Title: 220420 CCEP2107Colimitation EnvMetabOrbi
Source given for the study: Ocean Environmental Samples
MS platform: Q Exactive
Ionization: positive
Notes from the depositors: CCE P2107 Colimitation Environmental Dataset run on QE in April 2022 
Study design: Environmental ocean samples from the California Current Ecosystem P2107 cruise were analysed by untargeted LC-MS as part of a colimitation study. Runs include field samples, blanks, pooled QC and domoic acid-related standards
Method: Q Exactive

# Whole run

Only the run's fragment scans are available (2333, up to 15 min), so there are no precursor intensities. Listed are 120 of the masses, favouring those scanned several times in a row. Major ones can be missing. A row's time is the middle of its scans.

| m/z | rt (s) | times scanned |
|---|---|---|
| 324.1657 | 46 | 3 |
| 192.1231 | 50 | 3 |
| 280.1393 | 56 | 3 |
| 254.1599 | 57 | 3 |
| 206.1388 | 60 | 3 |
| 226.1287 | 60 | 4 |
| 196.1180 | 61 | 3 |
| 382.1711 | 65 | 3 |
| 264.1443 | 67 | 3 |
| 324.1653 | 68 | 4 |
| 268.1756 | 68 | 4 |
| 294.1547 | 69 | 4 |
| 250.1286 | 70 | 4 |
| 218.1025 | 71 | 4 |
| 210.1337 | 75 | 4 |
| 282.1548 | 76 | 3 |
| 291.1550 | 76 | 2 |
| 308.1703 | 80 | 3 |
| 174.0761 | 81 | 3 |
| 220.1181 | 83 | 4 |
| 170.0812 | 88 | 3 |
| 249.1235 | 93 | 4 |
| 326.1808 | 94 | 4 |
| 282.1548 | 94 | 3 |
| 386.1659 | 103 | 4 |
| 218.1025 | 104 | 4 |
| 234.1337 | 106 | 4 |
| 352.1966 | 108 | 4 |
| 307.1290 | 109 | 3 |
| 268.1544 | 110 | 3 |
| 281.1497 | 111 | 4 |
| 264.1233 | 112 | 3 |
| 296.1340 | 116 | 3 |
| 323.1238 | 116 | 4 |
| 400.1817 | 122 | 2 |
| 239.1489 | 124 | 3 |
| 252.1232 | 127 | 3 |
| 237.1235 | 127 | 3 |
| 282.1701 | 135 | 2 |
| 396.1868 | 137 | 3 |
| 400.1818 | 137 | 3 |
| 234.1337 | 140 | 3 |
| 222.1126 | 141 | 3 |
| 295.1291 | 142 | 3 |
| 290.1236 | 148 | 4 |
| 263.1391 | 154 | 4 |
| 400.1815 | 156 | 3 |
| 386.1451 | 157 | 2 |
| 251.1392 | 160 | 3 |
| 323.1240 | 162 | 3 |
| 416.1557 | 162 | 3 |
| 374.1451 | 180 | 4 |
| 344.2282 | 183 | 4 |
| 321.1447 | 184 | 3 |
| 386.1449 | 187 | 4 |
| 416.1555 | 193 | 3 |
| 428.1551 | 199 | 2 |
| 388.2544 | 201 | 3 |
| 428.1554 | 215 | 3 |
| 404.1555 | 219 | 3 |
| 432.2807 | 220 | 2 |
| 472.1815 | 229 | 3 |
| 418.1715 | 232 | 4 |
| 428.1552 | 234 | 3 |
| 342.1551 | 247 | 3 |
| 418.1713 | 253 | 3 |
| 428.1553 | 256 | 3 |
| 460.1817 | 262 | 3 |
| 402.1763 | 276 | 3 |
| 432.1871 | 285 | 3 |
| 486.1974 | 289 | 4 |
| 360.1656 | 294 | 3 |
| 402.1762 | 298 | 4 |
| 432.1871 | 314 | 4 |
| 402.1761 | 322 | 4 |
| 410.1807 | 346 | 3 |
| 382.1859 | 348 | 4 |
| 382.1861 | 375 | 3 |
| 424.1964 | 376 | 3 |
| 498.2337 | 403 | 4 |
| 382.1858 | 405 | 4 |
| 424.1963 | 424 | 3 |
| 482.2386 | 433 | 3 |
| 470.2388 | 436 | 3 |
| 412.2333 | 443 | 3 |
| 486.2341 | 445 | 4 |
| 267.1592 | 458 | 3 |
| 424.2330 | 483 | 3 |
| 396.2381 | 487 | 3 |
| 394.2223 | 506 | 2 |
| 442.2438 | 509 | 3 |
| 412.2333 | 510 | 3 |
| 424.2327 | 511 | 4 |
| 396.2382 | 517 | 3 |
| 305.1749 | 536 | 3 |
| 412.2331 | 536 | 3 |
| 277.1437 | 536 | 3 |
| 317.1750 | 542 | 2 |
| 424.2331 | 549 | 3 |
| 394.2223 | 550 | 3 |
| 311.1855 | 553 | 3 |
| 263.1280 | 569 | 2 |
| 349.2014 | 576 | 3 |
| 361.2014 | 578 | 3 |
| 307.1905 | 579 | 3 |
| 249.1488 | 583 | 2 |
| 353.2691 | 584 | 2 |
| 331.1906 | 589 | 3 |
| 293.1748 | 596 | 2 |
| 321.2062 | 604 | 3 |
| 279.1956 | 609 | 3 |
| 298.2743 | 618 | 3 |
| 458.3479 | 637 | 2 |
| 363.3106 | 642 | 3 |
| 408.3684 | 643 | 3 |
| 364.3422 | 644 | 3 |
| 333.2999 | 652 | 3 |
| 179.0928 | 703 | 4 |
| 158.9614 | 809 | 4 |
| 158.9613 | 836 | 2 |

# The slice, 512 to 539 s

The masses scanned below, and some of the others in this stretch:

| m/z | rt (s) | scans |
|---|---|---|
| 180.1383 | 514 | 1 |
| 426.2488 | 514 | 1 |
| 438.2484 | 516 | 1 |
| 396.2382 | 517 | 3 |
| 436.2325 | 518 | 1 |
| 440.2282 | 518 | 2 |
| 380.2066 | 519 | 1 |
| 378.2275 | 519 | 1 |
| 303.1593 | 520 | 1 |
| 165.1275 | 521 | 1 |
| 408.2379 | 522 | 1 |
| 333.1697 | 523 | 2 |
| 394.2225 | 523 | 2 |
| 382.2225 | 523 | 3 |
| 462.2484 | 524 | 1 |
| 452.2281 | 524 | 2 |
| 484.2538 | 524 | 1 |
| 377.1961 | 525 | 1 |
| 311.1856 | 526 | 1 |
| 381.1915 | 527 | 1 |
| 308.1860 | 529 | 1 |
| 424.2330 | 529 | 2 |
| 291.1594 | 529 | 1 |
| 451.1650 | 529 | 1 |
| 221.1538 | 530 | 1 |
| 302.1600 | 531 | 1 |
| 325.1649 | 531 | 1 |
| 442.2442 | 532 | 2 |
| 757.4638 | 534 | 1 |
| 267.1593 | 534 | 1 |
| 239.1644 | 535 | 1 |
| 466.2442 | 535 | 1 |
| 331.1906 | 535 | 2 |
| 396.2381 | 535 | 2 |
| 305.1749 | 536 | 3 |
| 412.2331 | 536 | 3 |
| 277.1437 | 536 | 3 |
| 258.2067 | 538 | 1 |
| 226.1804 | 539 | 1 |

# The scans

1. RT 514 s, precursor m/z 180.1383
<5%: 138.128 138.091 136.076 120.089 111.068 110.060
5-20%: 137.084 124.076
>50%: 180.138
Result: The ion is C11H18NO+. Confidence 1.00.
Assigned peaks:
180.138 precursor
138.091 C8H12NO+
137.084 C8H11NO+•
124.076 C7H10NO+
110.060 C6H8NO+

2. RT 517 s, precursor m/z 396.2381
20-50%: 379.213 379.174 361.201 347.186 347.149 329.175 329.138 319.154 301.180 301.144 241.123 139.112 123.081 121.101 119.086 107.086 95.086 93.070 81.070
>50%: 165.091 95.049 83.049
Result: The ion is C21H34NO6+. Confidence 1.00.
Assigned peaks:
361.201 C21H29O5+
347.186 C20H27O5+
329.175 C20H25O4+
319.154 C18H23O5+
301.180 C19H25O3+
301.144 C18H21O4+
165.091 C10H13O2+
139.112 C9H15O+
123.081 C8H11O+
121.101 C9H13+
119.086 C9H11+
107.086 C8H11+
95.086 C7H11+
95.049 C6H7O+
93.070 C7H9+
83.049 C5H7O+
81.070 C6H9+

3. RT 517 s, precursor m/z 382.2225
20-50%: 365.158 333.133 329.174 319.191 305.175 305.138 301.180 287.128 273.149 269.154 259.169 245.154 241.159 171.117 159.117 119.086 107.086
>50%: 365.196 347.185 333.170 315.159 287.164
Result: C20H32NO6+; most likely C20H28O6 as [M+NH4]+. No structure assigned. Confidence 0.98.
Assigned peaks:
365.196 C20H29O6+
347.185 C20H27O5+
333.170 C19H25O5+
329.174 C20H25O4+
319.191 C19H27O4+
315.159 C19H23O4+
305.175 C18H25O4+
305.138 C17H21O5+
301.180 C19H25O3+
287.164 C18H23O3+
287.128 C17H19O4+
273.149 C17H21O3+
269.154 C18H21O2+
259.169 C17H23O2+
245.154 C16H21O2+
241.159 C17H21O+
171.117 C13H15+
159.117 C12H15+
119.086 C9H11+
107.086 C8H11+

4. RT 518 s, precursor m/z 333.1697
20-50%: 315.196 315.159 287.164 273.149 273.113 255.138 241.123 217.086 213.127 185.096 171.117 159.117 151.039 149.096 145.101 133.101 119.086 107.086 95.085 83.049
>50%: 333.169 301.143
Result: The ion is C19H25O5+. Confidence 1.00.
Assigned peaks:
333.169 precursor
315.159 C19H23O4+
301.143 C18H21O4+
287.164 C18H23O3+
273.149 C17H21O3+
273.113 C16H17O4+
255.138 C17H19O2+
241.123 C16H17O2+
217.086 C13H13O3+
213.127 C15H17O+
185.096 C13H13O+
171.117 C13H15+
159.117 C12H15+
151.039 C8H7O3+
149.096 C10H13O+
145.101 C11H13+
133.101 C10H13+
119.086 C9H11+
107.086 C8H11+
95.085 C7H11+
83.049 C5H7O+

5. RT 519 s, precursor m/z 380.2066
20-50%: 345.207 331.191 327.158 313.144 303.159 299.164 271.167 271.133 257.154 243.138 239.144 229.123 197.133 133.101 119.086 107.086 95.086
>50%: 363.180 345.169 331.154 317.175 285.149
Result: C20H30NO6+; most likely C20H26O6 as [M+NH4]+. No structure assigned. Confidence 0.94.
Assigned peaks:
363.180 C20H27O6+
331.154 C19H23O5+
317.175 C19H25O4+
313.144 C19H21O4+
303.159 C18H23O4+
299.164 C19H23O3+
285.149 C18H21O3+
271.133 C17H19O3+
257.154 C17H21O2+
243.138 C16H19O2+
239.144 C17H19O+
229.123 C15H17O2+
197.133 C15H17+
133.101 C10H13+
119.086 C9H11+
107.086 C8H11+
95.086 C7H11+

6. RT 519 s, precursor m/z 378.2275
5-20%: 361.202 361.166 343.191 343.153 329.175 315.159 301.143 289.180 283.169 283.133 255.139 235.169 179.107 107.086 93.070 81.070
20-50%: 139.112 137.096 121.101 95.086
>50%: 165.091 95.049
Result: C21H32NO5+; most likely C21H28O5 as [M+NH4]+. No structure assigned. Confidence 0.95.
Assigned peaks:
361.202 C21H29O5+
343.191 C21H27O4+
329.175 C20H25O4+
315.159 C19H23O4+
301.143 C18H21O4+
289.180 C18H25O3+
283.169 C19H23O2+
283.133 C18H19O3+
235.169 C15H23O2+
179.107 C11H15O2+
165.091 C10H13O2+
139.112 C9H15O+
137.096 C9H13O+
121.101 C9H13+
107.086 C8H11+
95.086 C7H11+
95.049 C6H7O+
93.070 C7H9+
81.070 C6H9+

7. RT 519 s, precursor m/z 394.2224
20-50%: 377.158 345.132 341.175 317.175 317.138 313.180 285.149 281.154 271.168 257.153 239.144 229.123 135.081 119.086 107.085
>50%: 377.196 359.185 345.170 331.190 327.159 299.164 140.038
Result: C21H32NO6+; most likely C21H28O6 as [M+NH4]+. No structure assigned. Confidence 0.96.
Assigned peaks:
377.196 C21H29O6+
359.185 C21H27O5+
345.170 C20H25O5+
341.175 C21H25O4+
331.190 C20H27O4+
327.159 C20H23O4+
317.175 C19H25O4+
317.138 C18H21O5+
313.180 C20H25O3+
299.164 C19H23O3+
285.149 C18H21O3+
281.154 C19H21O2+
257.153 C17H21O2+
229.123 C15H17O2+
135.081 C9H11O+
119.086 C9H11+
107.085 C8H11+

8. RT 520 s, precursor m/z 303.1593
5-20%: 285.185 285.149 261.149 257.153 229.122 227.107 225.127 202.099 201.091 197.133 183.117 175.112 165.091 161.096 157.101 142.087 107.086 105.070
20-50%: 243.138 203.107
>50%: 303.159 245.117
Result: The ion is C18H23O4+. Confidence 1.00.
Assigned peaks:
303.159 precursor
285.149 C18H21O3+
261.149 C16H21O3+
257.153 C17H21O2+
245.117 C15H17O3+
243.138 C16H19O2+
229.122 C15H17O2+
227.107 C15H15O2+
225.127 C16H17O+
203.107 C13H15O2+
202.099 C13H14O2+•
201.091 C13H13O2+
197.133 C15H17+
183.117 C14H15+
175.112 C12H15O+
165.091 C10H13O2+
161.096 C11H13O+
157.101 C12H13+
107.086 C8H11+
105.070 C8H9+

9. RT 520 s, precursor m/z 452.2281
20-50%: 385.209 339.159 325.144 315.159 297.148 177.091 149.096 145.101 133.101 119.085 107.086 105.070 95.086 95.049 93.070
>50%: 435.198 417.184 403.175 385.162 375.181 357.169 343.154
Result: The ion is C23H34NO8+. Confidence 1.00.
Assigned peaks:
403.175 C22H27O7+
385.209 C19H31NO7+•
375.181 C21H27O6+
357.169 C21H25O5+
343.154 C20H23O5+
339.159 C21H23O4+
325.144 C20H21O4+
315.159 C19H23O4+
177.091 C11H13O2+
149.096 C10H13O+
145.101 C11H13+
133.101 C10H13+
119.085 C9H11+
107.086 C8H11+
105.070 C8H9+
95.086 C7H11+
95.049 C6H7O+
93.070 C7H9+

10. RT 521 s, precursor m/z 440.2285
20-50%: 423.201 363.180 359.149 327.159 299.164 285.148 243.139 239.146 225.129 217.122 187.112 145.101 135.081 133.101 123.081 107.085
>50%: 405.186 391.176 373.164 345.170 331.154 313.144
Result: C22H34NO8+; most likely C22H30O8 as [M+NH4]+. No structure assigned. Confidence 0.96.
Assigned peaks:
423.201 C22H31O8+
391.176 C21H27O7+
373.164 C21H25O6+
363.180 C20H27O6+
359.149 C20H23O6+
345.170 C20H25O5+
331.154 C19H23O5+
327.159 C20H23O4+
313.144 C19H21O4+
299.164 C19H23O3+
243.139 C16H19O2+
217.122 C14H17O2+
187.112 C13H15O+
145.101 C11H13+
135.081 C9H11O+
133.101 C10H13+
123.081 C8H11O+
107.085 C8H11+

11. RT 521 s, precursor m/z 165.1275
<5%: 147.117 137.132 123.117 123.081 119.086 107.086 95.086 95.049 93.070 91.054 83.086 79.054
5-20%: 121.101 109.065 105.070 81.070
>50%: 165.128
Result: The ion is C11H17O+. Confidence 1.00.
Assigned peaks:
165.128 precursor
147.117 C11H15+
137.132 C10H17+
123.117 C9H15+
123.081 C8H11O+
121.101 C9H13+
119.086 C9H11+
109.065 C7H9O+
107.086 C8H11+
105.070 C8H9+
95.086 C7H11+
95.049 C6H7O+
93.070 C7H9+
91.054 C7H7+
83.086 C6H11+
81.070 C6H9+
79.054 C6H7+

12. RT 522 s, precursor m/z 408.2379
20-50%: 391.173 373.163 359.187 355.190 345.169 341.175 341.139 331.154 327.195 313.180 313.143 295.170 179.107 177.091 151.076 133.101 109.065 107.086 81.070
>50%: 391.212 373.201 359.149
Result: C22H34NO6+; most likely C22H30O6 as [M+NH4]+. No structure assigned. Confidence 0.91.
Assigned peaks:
391.212 C22H31O6+
373.201 C22H29O5+
359.187 C21H27O5+
355.190 C22H27O4+
345.169 C20H25O5+
341.175 C21H25O4+
331.154 C19H23O5+
327.195 C21H27O3+
313.180 C20H25O3+
313.143 C19H21O4+
295.170 C20H23O2+
179.107 C11H15O2+
177.091 C11H13O2+
151.076 C9H11O2+
133.101 C10H13+
109.065 C7H9O+
107.086 C8H11+
81.070 C6H9+

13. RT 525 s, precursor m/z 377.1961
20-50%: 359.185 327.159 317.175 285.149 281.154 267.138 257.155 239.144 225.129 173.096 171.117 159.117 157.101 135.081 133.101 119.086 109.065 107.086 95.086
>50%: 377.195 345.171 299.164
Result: Elutes with scan 7, and the two masses fit one molecule, C21H28O6, as [M+NH4]+ there and [M+H]+ here. That would make the ion C21H29O6+.
Assigned peaks:
377.195 precursor
359.185 C21H27O5+
345.171 C20H25O5+
327.159 C20H23O4+
317.175 C19H25O4+
299.164 C19H23O3+
285.149 C18H21O3+
281.154 C19H21O2+
267.138 C18H19O2+
257.155 C17H21O2+
239.144 C17H19O+
173.096 C12H13O+
171.117 C13H15+
159.117 C12H15+
157.101 C12H13+
135.081 C9H11O+
133.101 C10H13+
119.086 C9H11+
109.065 C7H9O+
107.086 C8H11+
95.086 C7H11+

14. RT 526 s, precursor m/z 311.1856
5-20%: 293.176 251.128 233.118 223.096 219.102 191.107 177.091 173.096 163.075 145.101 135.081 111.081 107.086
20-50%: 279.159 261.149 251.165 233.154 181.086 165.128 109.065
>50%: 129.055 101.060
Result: The ion is C17H27O5+. Confidence 0.99.
Assigned peaks:
279.159 C16H23O4+
261.149 C16H21O3+
251.165 C15H23O3+
251.128 C14H19O4+
233.154 C15H21O2+
233.118 C14H17O3+
223.096 C12H15O4+
191.107 C12H15O2+
181.086 C10H13O3+
177.091 C11H13O2+
165.128 C11H17O+
163.075 C10H11O2+
145.101 C11H13+
135.081 C9H11O+
129.055 C6H9O3+
111.081 C7H11O+
109.065 C7H9O+
107.086 C8H11+
101.060 C5H9O2+

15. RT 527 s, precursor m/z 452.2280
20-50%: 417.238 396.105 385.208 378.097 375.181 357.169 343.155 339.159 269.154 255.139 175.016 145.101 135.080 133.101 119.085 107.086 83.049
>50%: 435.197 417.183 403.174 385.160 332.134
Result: Ion formula probably C23H34NO8+. Confidence 0.81.
Assigned peaks:
375.181 C21H27O6+
357.169 C21H25O5+
343.155 C20H23O5+
339.159 C21H23O4+
332.134 C14H22NO8+
269.154 C18H21O2+
255.139 C17H19O2+
145.101 C11H13+
135.080 C9H11O+
133.101 C10H13+
119.085 C9H11+
107.086 C8H11+
83.049 C5H7O+

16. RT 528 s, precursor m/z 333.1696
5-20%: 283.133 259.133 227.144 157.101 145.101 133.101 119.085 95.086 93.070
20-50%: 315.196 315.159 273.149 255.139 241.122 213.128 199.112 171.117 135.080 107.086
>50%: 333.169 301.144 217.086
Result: The ion is C19H25O5+. Confidence 1.00.
Assigned peaks:
333.169 precursor
315.159 C19H23O4+
301.144 C18H21O4+
283.133 C18H19O3+
273.149 C17H21O3+
259.133 C16H19O3+
255.139 C17H19O2+
241.122 C16H17O2+
227.144 C16H19O+
217.086 C13H13O3+
213.128 C15H17O+
199.112 C14H15O+
171.117 C13H15+
157.101 C12H13+
145.101 C11H13+
135.080 C9H11O+
133.101 C10H13+
119.085 C9H11+
107.086 C8H11+
95.086 C7H11+
93.070 C7H9+

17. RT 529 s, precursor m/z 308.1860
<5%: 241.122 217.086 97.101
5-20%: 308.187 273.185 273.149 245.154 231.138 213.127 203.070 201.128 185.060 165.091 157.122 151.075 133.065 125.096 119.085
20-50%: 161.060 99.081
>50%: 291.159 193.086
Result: C17H26NO4+; most likely C17H22O4 as [M+NH4]+. No structure assigned. Confidence 0.98.
Assigned peaks:
308.187 precursor
291.159 C17H23O4+
273.149 C17H21O3+
245.154 C16H21O2+
241.122 C16H17O2+
231.138 C15H19O2+
213.127 C15H17O+
201.128 C14H17O+
193.086 C11H13O3+
165.091 C10H13O2+
161.060 C10H9O2+
157.122 C9H17O2+
151.075 C9H11O2+
133.065 C9H9O+
125.096 C8H13O+
119.085 C9H11+
99.081 C6H11O+
97.101 C7H13+

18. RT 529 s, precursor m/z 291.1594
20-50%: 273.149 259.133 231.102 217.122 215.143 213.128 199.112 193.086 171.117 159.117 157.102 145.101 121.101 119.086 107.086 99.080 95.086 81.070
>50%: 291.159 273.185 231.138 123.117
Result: Comes out with scan 17, and the two masses fit one molecule, C17H22O4, as [M+NH4]+ there and [M+H]+ here. That would make the ion C17H23O4+.
Assigned peaks:
291.159 precursor
273.149 C17H21O3+
259.133 C16H19O3+
231.138 C15H19O2+
231.102 C14H15O3+
217.122 C14H17O2+
215.143 C15H19O+
213.128 C15H17O+
199.112 C14H15O+
193.086 C11H13O3+
171.117 C13H15+
159.117 C12H15+
157.102 C12H13+
145.101 C11H13+
123.117 C9H15+
121.101 C9H13+
119.086 C9H11+
107.086 C8H11+
99.080 C6H11O+
95.086 C7H11+
81.070 C6H9+

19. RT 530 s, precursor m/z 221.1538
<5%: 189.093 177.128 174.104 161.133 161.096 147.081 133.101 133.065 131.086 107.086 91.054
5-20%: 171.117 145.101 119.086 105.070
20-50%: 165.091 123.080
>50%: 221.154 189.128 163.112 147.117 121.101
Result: The ion is C14H21O2+. Confidence 1.00.
Assigned peaks:
221.154 precursor
189.128 C13H17O+
171.117 C13H15+
165.091 C10H13O2+
163.112 C11H15O+
161.133 C12H17+
147.117 C11H15+
145.101 C11H13+
131.086 C10H11+
123.080 C8H11O+
121.101 C9H13+
119.086 C9H11+
105.070 C8H9+

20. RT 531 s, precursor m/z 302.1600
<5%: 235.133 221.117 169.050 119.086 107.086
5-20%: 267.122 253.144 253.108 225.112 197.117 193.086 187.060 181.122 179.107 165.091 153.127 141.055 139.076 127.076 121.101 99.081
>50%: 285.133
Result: C14H24NO6+; most likely C14H20O6 as [M+NH4]+. No structure assigned. Confidence 0.98.
Assigned peaks:
285.133 C14H21O6+
267.122 C14H19O5+
253.108 C13H17O5+
225.112 C12H17O4+
221.117 C13H17O3+
197.117 C11H17O3+
193.086 C11H13O3+
187.060 C8H11O5+
181.122 C11H17O2+
179.107 C11H15O2+
169.050 C8H9O4+
165.091 C10H13O2+
153.127 C10H17O+
141.055 C7H9O3+
139.076 C8H11O2+
127.076 C7H11O2+
121.101 C9H13+
119.086 C9H11+
99.081 C6H11O+

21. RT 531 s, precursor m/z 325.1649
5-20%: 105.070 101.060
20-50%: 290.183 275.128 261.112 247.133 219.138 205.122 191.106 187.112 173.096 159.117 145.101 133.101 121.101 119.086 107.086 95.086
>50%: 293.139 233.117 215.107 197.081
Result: C17H25O6+; most likely C17H24O6 as [M+H]+. No structure assigned. Confidence 0.94.
Assigned peaks:
293.139 C16H21O5+
275.128 C16H19O4+
261.112 C15H17O4+
247.133 C15H19O3+
233.117 C14H17O3+
219.138 C14H19O2+
215.107 C14H15O2+
205.122 C13H17O2+
197.081 C10H13O4+
191.106 C12H15O2+
187.112 C13H15O+
173.096 C12H13O+
159.117 C12H15+
145.101 C11H13+
133.101 C10H13+
121.101 C9H13+
119.086 C9H11+
107.086 C8H11+
105.070 C8H9+
101.060 C5H9O2+
95.086 C7H11+

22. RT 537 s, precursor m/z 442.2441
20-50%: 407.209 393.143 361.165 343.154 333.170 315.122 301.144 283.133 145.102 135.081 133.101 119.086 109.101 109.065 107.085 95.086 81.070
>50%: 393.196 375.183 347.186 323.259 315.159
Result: C22H36NO8+; most likely C22H32O8 as [M+NH4]+. No structure assigned. Confidence 0.94.
Assigned peaks:
361.165 C20H25O6+
347.186 C20H27O5+
343.154 C20H23O5+
333.170 C19H25O5+
323.259 C20H35O3+
315.159 C19H23O4+
145.102 C11H13+
135.081 C9H11O+
133.101 C10H13+
119.086 C9H11+
109.101 C8H13+
109.065 C7H9O+
107.085 C8H11+
95.086 C7H11+
81.070 C6H9+

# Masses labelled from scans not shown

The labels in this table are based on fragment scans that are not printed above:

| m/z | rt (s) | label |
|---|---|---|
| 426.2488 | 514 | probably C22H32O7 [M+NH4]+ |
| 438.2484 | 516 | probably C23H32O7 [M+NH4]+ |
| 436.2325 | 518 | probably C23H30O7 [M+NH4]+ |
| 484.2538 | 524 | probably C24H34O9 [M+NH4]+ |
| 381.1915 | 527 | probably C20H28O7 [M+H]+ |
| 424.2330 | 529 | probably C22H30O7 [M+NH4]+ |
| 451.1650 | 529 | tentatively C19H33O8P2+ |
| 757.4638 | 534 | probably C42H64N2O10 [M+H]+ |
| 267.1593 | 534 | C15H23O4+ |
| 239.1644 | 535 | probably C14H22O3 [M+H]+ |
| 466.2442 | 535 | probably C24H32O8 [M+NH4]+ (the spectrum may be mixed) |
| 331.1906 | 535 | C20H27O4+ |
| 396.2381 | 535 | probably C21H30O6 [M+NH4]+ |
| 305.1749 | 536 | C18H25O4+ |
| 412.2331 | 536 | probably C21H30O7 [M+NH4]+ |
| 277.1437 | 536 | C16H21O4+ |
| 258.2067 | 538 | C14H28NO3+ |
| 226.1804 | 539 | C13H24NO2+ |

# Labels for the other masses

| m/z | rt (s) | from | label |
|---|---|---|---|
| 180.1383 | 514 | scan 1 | C11H18NO+ |
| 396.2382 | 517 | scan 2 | C21H34NO6+ |
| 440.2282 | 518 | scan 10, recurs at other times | probably C22H30O8 [M+NH4]+ (perhaps background, or a peak's tail) |
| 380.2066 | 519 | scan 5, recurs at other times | probably C20H26O6 [M+NH4]+ (perhaps background, or a peak's tail) |
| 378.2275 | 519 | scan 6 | probably C21H28O5 [M+NH4]+ |
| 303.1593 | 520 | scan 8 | C18H23O4+ |
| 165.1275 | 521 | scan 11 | C11H17O+ |
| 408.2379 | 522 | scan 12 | probably C22H30O6 [M+NH4]+ |
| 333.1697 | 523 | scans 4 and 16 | C19H25O5+ |
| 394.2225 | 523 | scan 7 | probably C21H28O6 [M+NH4]+ |
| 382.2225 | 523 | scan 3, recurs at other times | probably C20H28O6 [M+NH4]+ (perhaps background, or a peak's tail) |
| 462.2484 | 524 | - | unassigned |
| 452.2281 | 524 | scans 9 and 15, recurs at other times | C23H34NO8+ (perhaps background, or a peak's tail) |
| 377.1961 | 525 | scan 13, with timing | probably [M+H]+ of the molecule that gives 394.2225 (C21H28O6) |
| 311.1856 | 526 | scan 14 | C17H27O5+ |
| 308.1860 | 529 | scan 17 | probably C17H22O4 [M+NH4]+ |
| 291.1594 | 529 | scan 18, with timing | probably [M+H]+ of the molecule that gives 308.1860 (C17H22O4) |
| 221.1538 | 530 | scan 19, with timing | probably [M+H-H2O]+ of the molecule that gives 239.1644 (C14H22O3) |
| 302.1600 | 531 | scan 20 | probably C14H20O6 [M+NH4]+ |
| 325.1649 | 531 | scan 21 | probably C17H24O6 [M+H]+ |
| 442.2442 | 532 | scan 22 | probably C22H32O8 [M+NH4]+ |

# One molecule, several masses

- At 523 s, 2 masses probably come from one molecule, C21H28O6: 394.2225 [M+NH4]+ and 377.1961 [M+H]+.
- At 529 s, 2 masses probably come from one molecule, C17H22O4: 308.1860 [M+NH4]+ and 291.1594 [M+H]+.
- At 535 s, 2 masses probably come from one molecule, C14H22O3: 239.1644 [M+H]+ and 221.1538 [M+H-H2O]+.